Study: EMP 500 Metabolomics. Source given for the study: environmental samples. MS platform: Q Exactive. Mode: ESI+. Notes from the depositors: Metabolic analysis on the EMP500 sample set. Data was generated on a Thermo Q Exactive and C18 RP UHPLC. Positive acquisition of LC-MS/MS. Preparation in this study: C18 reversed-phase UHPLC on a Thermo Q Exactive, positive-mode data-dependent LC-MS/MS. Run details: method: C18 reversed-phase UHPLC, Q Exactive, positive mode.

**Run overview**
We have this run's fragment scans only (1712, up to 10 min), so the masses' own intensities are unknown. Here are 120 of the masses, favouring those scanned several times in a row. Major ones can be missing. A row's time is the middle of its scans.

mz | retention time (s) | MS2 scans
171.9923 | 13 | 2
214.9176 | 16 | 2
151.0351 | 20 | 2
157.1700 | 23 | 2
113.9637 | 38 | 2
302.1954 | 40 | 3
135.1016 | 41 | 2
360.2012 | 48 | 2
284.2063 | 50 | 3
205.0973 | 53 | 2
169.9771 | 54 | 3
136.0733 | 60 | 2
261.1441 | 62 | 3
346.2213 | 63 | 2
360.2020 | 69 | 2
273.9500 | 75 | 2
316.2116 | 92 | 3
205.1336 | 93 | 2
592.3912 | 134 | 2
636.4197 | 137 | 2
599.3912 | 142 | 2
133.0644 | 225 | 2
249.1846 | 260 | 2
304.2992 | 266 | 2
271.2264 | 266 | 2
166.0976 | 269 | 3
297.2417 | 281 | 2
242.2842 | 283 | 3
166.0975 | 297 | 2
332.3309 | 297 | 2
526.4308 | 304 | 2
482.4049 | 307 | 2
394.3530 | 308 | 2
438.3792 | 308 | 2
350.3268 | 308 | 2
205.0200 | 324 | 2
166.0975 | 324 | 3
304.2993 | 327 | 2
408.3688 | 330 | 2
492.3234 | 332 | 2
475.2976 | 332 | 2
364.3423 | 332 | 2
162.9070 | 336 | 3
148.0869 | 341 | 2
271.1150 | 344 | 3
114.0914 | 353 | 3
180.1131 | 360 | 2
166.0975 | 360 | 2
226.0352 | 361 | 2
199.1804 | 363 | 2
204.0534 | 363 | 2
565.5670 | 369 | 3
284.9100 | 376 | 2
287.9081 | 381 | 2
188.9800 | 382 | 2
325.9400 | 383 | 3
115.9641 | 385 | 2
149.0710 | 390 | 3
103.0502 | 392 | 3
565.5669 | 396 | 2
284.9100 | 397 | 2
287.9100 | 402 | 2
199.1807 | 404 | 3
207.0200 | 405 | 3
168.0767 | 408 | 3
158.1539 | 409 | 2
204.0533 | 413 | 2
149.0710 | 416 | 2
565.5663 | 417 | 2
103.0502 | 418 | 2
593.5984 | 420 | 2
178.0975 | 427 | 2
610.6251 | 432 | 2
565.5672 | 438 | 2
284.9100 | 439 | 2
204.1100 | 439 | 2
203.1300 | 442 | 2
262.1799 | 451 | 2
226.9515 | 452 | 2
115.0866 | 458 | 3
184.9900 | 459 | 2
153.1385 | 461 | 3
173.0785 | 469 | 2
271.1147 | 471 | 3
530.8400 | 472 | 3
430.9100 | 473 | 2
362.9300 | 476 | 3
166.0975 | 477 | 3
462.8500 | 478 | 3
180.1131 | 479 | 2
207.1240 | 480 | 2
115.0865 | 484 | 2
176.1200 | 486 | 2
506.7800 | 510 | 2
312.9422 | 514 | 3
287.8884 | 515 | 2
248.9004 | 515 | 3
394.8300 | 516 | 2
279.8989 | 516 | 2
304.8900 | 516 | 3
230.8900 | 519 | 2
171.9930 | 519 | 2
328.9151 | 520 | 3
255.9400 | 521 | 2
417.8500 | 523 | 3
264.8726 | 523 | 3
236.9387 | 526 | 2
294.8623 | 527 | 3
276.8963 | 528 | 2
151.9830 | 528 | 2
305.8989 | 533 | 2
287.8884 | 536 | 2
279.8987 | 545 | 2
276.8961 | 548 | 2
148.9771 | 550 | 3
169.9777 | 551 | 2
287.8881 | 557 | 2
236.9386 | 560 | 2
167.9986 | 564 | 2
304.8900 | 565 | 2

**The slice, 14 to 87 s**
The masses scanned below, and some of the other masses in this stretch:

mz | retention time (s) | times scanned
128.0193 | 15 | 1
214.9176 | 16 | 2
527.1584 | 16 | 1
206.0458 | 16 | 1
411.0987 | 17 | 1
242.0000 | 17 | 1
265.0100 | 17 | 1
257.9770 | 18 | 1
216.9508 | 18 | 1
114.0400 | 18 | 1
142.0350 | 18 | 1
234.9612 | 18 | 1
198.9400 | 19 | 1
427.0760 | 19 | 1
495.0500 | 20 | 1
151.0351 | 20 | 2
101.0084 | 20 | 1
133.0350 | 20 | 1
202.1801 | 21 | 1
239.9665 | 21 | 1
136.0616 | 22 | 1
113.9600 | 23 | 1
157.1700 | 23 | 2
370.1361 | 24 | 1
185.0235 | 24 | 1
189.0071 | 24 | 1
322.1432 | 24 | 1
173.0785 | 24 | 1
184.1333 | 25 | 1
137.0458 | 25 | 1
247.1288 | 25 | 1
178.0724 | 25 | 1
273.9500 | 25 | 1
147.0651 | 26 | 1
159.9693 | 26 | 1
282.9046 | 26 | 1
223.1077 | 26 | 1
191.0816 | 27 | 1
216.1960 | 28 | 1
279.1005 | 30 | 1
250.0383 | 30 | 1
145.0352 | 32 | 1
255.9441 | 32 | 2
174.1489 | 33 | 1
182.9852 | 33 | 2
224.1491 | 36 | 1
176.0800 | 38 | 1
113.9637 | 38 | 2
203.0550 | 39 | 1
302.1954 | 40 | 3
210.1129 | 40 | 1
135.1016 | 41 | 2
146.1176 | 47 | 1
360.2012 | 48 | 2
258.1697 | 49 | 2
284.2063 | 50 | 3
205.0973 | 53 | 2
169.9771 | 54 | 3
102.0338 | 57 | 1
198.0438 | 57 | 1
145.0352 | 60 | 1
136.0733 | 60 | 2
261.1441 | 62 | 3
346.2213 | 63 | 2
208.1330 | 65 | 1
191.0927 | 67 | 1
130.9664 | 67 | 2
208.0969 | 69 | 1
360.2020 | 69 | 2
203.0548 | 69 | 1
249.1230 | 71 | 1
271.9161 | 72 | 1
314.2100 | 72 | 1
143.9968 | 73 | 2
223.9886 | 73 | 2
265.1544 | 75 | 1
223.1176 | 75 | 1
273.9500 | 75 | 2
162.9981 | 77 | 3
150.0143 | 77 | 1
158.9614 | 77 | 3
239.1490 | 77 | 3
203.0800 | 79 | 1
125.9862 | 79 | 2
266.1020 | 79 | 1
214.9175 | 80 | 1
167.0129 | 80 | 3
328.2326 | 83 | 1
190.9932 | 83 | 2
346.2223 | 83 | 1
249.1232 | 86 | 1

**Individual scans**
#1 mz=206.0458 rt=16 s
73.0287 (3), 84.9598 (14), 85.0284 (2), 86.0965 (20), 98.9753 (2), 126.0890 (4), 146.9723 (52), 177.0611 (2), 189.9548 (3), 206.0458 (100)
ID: C5H13NNaO4S+; most likely C5H13NO4S as [M+Na]+. No structure assigned. Likely class: Organic sulfuric acids and derivatives.
Ranked candidates for C5H13NO4S [M+Na]+: choline sulfate, C[N+](C)(C)CCOS(=O)(=O)[O-] 47%; none of these 53%
Peak assignments: m/z 206.0458 precursor; m/z 146.9723 C2H4NaO4S+ (C3H9N lost); m/z 126.0890 C5H13NNaO+ (SO3 lost); m/z 86.0965 C5H12N+ (HNaO4S lost); m/z 85.0284 C4H5O2+; m/z 73.0287 C3H5O2+

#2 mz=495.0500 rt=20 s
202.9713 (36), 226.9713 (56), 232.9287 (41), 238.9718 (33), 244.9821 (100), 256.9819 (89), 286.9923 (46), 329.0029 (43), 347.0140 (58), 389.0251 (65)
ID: Unassigned.

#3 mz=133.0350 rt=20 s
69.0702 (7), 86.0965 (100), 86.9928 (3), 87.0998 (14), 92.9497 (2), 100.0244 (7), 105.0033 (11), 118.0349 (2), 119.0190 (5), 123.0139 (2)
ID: Losses from the precursor: C2H4 to 105.0033.

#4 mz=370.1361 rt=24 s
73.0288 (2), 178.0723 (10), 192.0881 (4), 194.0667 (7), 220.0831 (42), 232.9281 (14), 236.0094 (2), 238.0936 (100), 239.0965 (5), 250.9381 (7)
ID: C14H20N5O7+; most likely C14H19N5O7 as [M+H]+. No structure assigned.
Peak assignments: m/z 238.0936 C9H12N5O3+ (C5H8O4 lost)

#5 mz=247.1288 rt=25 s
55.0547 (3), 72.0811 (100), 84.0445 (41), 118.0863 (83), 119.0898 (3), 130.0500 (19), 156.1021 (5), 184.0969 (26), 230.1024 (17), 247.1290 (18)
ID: [M+H]+ of C10H18N2O5, probably gamma-glutamylvaline, CC(C)C(NC(=O)CCC(N)C(=O)O)C(=O)O.
Ranked candidates for C10H18N2O5 [M+H]+: gamma-glutamylvaline, CC(C)C(NC(=O)CCC(N)C(=O)O)C(=O)O 71%; 2-amino-5-[[(1S)-1-carboxybutyl]amino]-5-oxopentanoic acid, CCCC(NC(=O)CCC(N)C(=O)O)C(=O)O 4%; none of these 25%
Peak assignments: m/z 247.1290 precursor; m/z 230.1024 C10H16NO5+ (NH3 lost); m/z 184.0969 C9H14NO3+ (CH5NO2 lost); m/z 156.1021 C8H14NO2+ (C2H5NO3 lost); m/z 130.0500 C5H8NO3+ (C5H11NO2 lost); m/z 118.0863 C5H12NO2+ (C5H7NO3 lost); m/z 84.0445 C4H6NO+ (C6H13NO4 lost); m/z 72.0811 C4H10N+ valine immonium

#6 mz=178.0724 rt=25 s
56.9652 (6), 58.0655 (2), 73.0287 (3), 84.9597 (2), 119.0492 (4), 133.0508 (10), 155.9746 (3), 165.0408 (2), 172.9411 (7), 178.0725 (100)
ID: Ion formula probably C7H8N5O+.

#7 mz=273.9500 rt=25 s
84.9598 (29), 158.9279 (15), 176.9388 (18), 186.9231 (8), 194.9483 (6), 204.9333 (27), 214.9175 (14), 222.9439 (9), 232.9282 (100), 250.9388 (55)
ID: Reads as inorganic or metal-containing ion.

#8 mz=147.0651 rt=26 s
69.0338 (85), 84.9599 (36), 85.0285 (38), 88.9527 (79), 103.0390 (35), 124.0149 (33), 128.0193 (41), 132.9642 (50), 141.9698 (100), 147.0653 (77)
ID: Composition C6H11O4+; not identified further. Much of the strong signal is not assigned to this ion.

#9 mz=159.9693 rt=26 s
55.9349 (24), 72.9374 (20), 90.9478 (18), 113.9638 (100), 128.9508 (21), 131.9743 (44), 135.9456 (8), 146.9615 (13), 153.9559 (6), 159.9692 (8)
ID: Reads as inorganic or metal-containing ion.

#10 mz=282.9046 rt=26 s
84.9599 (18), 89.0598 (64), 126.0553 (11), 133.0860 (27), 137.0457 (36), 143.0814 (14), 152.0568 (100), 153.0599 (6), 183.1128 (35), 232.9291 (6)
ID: Unassigned.

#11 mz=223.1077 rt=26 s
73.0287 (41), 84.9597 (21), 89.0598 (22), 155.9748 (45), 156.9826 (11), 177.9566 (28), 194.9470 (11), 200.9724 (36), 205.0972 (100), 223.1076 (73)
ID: C11H15N2O3+; most likely C11H14N2O3 as [M+H]+. No structure assigned.
Peak assignments: m/z 223.1076 precursor; m/z 205.0972 C11H13N2O2+ (H2O lost); m/z 73.0287 C3H5O2+ (C8H10N2O lost)

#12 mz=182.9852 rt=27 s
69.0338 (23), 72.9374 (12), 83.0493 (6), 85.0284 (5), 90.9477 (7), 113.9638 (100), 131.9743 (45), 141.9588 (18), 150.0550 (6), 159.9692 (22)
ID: Reads as inorganic or metal-containing ion.

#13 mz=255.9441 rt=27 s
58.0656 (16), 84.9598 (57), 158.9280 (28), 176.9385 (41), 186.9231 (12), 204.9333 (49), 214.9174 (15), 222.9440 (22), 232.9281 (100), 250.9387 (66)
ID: Reads as inorganic or metal-containing ion.

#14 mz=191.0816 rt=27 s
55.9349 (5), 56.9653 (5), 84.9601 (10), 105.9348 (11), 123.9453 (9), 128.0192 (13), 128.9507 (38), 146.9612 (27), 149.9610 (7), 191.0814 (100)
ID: Ion formula probably C10H11N2O2+. This scan alone may not settle the call.

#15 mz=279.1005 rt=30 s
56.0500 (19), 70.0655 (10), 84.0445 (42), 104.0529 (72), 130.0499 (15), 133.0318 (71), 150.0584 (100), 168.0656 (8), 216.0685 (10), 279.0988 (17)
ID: [M+H]+, C10H18N2O5S, C(=O)(O)C(CCSC)NC(=O)CCC(N)C(=O)O, gamma-Glutamylmethionine [level 2]. Belongs to Organic acids and derivatives / Carboxylic acids and derivatives.
Peak assignments: m/z 279.0988 precursor; m/z 216.0685 C9H14NO3S+ (CH5NO2 lost); m/z 168.0656 C8H10NO3+; m/z 150.0584 C5H12NO2S+ (C5H7NO3 lost); m/z 133.0318 C5H9O2S+ (C5H10N2O3 lost); m/z 130.0499 C5H8NO3+ (C5H11NO2S lost); m/z 104.0529 C4H10NS+ (C6H9NO5 lost); m/z 84.0445 C4H6NO+ (C6H13NO4S lost); m/z 56.0500 C3H6N+

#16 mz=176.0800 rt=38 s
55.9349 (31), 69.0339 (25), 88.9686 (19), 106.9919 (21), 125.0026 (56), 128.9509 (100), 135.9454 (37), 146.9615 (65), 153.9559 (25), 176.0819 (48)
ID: Fragments with one fitting formula: 69.0339 C4H5O+.

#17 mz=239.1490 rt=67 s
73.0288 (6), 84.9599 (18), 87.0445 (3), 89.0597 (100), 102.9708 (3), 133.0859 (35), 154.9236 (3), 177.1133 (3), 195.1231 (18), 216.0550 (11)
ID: Likely pentaethylene glycol, OCCOCCOCCOCCOCCO or a close isomer (C10H22O6, [M+H]+). Likely class: Organooxygen compounds.
Ranked candidates for C10H22O6 [M+H]+: pentaethylene glycol, OCCOCCOCCOCCOCCO 44%; none of these 56%
Peak assignments: m/z 195.1231 C8H19O5+ (C2H4O lost); m/z 133.0859 C6H13O3+ (C4H10O3 lost); m/z 89.0597 C4H9O2+ (C6H14O4 lost); m/z 73.0288 C3H5O2+

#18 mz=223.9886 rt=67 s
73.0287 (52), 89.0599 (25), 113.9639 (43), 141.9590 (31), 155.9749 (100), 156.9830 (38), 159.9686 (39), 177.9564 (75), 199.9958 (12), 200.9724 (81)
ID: Reads as inorganic or metal-containing ion.

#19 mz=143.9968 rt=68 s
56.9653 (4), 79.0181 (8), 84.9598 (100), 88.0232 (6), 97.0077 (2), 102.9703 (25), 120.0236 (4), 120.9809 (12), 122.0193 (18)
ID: Reads as inorganic or metal-containing ion.

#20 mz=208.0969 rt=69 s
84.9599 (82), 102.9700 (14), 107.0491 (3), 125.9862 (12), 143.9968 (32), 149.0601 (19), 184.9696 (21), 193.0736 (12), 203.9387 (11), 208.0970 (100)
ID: Composition C11H14NO3+; not identified further. Another ion of the same compound would help confirm this. Much of the strong signal is not assigned to this ion.

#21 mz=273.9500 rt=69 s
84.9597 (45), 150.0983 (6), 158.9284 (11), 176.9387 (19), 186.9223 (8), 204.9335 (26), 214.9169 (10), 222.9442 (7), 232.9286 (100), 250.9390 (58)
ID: Reads as inorganic or metal-containing ion.

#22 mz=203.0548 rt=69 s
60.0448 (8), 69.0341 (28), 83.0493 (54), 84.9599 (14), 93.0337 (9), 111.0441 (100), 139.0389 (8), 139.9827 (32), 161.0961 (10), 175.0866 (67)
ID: C8H11O6+; most likely C8H10O6 as [M+H]+. No structure assigned.
Peak assignments: m/z 139.0389 C7H7O3+ (CH2O2 + H2O lost); m/z 111.0441 C6H7O2+ (C2H4O4 lost); m/z 93.0337 C6H5O+ (C2H6O5 lost); m/z 83.0493 C5H7O+ (C3H4O5 lost); m/z 69.0341 C4H5O+ (C4H6O5 lost)

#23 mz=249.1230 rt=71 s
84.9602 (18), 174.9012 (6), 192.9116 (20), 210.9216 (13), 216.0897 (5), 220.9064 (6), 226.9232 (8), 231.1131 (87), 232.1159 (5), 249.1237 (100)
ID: C13H17N2O3+; most likely C13H16N2O3 as [M+H]+. No structure assigned.
Peak assignments: m/z 249.1237 precursor; m/z 231.1131 C13H15N2O2+ (H2O lost)

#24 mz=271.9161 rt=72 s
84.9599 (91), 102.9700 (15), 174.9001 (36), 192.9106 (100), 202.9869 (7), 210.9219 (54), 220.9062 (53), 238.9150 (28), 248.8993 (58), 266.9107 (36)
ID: Reads as inorganic or metal-containing ion.

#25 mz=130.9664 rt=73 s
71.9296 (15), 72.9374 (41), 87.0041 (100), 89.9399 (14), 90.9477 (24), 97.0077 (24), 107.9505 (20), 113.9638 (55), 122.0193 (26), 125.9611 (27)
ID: Likely iron adduct ion: FeC2H5NO2+.

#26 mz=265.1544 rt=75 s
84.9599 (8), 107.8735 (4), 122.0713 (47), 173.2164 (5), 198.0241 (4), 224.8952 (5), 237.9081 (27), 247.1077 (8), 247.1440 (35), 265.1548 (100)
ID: Ion formula probably C14H21N2O3+.

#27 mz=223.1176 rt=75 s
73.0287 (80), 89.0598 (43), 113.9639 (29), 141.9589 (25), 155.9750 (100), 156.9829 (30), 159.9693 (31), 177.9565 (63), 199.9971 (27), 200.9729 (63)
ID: C9H19O6+; most likely C9H18O6 as [M+H]+. No structure assigned. Much of the strong signal is not assigned to this ion.

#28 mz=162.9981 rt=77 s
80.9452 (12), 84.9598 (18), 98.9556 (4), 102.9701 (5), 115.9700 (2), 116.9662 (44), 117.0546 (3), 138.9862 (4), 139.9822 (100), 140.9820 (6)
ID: Reads as inorganic or metal-containing ion.

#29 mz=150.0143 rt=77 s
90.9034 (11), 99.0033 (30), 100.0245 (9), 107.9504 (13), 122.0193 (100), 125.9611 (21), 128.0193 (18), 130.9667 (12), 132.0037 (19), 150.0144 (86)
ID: Losses from the precursor: H2O to 132.0037, CO to 122.0193.

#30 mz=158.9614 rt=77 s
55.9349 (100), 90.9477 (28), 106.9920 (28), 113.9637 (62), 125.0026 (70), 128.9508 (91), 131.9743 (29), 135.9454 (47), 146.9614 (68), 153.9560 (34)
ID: Reads as salt cluster ion.

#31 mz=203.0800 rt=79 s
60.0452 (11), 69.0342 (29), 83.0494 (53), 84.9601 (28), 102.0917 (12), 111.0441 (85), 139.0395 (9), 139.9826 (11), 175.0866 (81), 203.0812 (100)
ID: Ion formula probably C11H11N2O2+.
Peak assignments: m/z 203.0812 precursor; m/z 175.0866 C10H11N2O+ (CO lost); m/z 111.0441 C6H7O2+ (C5H4N2 lost); m/z 83.0494 C5H7O+ (C6H4N2O lost); m/z 69.0342 C4H5O+ (C7H6N2O lost); m/z 60.0452 C2H6NO+ (C9H5NO lost)

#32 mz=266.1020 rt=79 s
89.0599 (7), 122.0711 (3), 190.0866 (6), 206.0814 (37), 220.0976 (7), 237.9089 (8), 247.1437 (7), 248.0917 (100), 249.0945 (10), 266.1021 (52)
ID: C13H16NO5+; most likely C13H15NO5 as [M+H]+. No structure assigned.
Peak assignments: m/z 266.1021 precursor; m/z 248.0917 C13H14NO4+ (H2O lost); m/z 220.0976 C12H14NO3+ (CH2O2 lost); m/z 206.0814 C11H12NO3+ (C2H4O2 lost); m/z 190.0866 C11H12NO2+ (C2H4O3 lost); m/z 89.0599 C4H9O2+ (C9H7NO3 lost)

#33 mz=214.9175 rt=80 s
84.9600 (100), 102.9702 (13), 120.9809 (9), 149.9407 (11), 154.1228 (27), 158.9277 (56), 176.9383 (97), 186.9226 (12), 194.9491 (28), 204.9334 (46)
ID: Reads as inorganic or metal-containing ion.

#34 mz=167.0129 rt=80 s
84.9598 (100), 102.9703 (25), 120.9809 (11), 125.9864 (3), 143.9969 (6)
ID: Reads as inorganic or metal-containing ion.

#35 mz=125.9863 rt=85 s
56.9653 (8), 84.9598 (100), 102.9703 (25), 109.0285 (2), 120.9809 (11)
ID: Likely calcium adduct ion: CaC3H4NO2+.

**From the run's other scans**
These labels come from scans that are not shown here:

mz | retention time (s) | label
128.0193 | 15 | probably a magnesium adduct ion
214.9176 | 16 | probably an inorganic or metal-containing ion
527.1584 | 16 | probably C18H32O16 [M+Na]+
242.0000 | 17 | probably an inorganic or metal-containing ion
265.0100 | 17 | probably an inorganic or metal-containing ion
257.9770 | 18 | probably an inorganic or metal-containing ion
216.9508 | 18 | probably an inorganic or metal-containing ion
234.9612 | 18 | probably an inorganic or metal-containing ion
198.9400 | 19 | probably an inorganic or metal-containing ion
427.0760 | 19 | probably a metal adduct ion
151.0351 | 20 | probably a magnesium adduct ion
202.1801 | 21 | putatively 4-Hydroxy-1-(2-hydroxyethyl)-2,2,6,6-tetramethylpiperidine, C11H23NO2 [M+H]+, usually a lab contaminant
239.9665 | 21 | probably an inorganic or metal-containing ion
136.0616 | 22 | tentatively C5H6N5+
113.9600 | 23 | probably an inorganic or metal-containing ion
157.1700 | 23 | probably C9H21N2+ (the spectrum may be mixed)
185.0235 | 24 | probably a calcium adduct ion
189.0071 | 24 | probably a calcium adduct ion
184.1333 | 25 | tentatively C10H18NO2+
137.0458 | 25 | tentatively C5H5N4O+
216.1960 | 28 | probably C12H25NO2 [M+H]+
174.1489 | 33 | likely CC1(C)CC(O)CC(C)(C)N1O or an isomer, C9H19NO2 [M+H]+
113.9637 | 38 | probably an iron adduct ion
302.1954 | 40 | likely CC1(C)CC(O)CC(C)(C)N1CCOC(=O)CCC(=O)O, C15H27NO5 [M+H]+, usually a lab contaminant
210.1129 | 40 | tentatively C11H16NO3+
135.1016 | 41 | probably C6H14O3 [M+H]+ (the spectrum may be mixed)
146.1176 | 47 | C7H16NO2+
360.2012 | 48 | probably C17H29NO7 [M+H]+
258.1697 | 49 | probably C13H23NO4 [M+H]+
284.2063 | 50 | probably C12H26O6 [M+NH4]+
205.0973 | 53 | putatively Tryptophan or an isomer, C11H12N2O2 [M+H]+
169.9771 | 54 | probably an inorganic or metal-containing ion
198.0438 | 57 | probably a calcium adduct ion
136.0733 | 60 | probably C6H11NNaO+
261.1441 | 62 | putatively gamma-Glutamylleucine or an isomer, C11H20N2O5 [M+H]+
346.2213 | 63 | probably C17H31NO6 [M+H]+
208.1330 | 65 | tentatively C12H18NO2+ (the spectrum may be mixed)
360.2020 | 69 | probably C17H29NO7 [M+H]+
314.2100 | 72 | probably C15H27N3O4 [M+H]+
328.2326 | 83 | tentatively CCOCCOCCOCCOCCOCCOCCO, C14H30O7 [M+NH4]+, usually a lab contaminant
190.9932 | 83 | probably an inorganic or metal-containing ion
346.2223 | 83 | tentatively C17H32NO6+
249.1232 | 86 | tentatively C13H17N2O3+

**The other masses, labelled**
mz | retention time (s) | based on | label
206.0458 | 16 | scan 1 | probably C5H13NO4S [M+Na]+
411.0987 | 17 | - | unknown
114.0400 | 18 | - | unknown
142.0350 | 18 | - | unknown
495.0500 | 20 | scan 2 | unknown
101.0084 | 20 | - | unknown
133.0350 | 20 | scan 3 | unknown
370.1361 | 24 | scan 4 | probably C14H19N5O7 [M+H]+
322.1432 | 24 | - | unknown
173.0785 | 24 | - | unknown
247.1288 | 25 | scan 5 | likely gamma-glutamylvaline, C10H18N2O5 [M+H]+
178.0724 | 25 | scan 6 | tentatively C7H8N5O+
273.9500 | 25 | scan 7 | probably an inorganic or metal-containing ion
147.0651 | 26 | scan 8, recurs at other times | probably C6H11O4+ (the spectrum may be mixed) (perhaps background, or a peak's tail)
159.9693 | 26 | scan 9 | probably an inorganic or metal-containing ion
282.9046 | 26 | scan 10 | unknown
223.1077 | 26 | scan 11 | probably C11H14N2O3 [M+H]+
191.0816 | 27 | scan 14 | tentatively C10H11N2O2+
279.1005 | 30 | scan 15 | putatively gamma-Glutamylmethionine, C10H18N2O5S [M+H]+
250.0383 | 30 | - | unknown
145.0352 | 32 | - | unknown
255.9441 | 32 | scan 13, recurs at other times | probably an inorganic or metal-containing ion (perhaps background, or a peak's tail)
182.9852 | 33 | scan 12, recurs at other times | probably an inorganic or metal-containing ion (perhaps background, or a peak's tail)
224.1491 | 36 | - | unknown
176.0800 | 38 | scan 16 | unknown
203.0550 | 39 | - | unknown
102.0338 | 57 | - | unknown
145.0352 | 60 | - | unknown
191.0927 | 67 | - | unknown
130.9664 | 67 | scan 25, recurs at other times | probably an iron adduct ion (perhaps background, or a peak's tail)
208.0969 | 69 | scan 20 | probably C11H14NO3+ (the spectrum may be mixed)
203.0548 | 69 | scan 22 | probably C8H10O6 [M+H]+
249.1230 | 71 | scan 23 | probably C13H16N2O3 [M+H]+
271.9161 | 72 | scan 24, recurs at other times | probably an inorganic or metal-containing ion (perhaps background, or a peak's tail)
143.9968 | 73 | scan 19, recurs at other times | probably an inorganic or metal-containing ion (perhaps background, or a peak's tail)
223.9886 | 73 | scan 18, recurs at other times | probably an inorganic or metal-containing ion (perhaps background, or a peak's tail)
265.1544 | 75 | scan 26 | tentatively C14H21N2O3+
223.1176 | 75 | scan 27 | probably C9H18O6 [M+H]+ (the spectrum may be mixed)
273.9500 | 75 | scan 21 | probably an inorganic or metal-containing ion
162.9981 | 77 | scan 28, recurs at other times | probably an inorganic or metal-containing ion (perhaps background, or a peak's tail)
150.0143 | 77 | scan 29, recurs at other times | unknown (perhaps background, or a peak's tail)
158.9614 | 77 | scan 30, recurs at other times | probably a salt cluster ion (perhaps background, or a peak's tail)
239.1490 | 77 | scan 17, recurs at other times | likely pentaethylene glycol or an isomer, C10H22O6 [M+H]+, usually a lab contaminant (perhaps background, or a peak's tail)
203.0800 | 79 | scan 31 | tentatively C11H11N2O2+
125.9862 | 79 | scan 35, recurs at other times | probably a calcium adduct ion (perhaps background, or a peak's tail)
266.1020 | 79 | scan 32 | probably C13H15NO5 [M+H]+
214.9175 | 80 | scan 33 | probably an inorganic or metal-containing ion
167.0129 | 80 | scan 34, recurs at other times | probably an inorganic or metal-containing ion (perhaps background, or a peak's tail)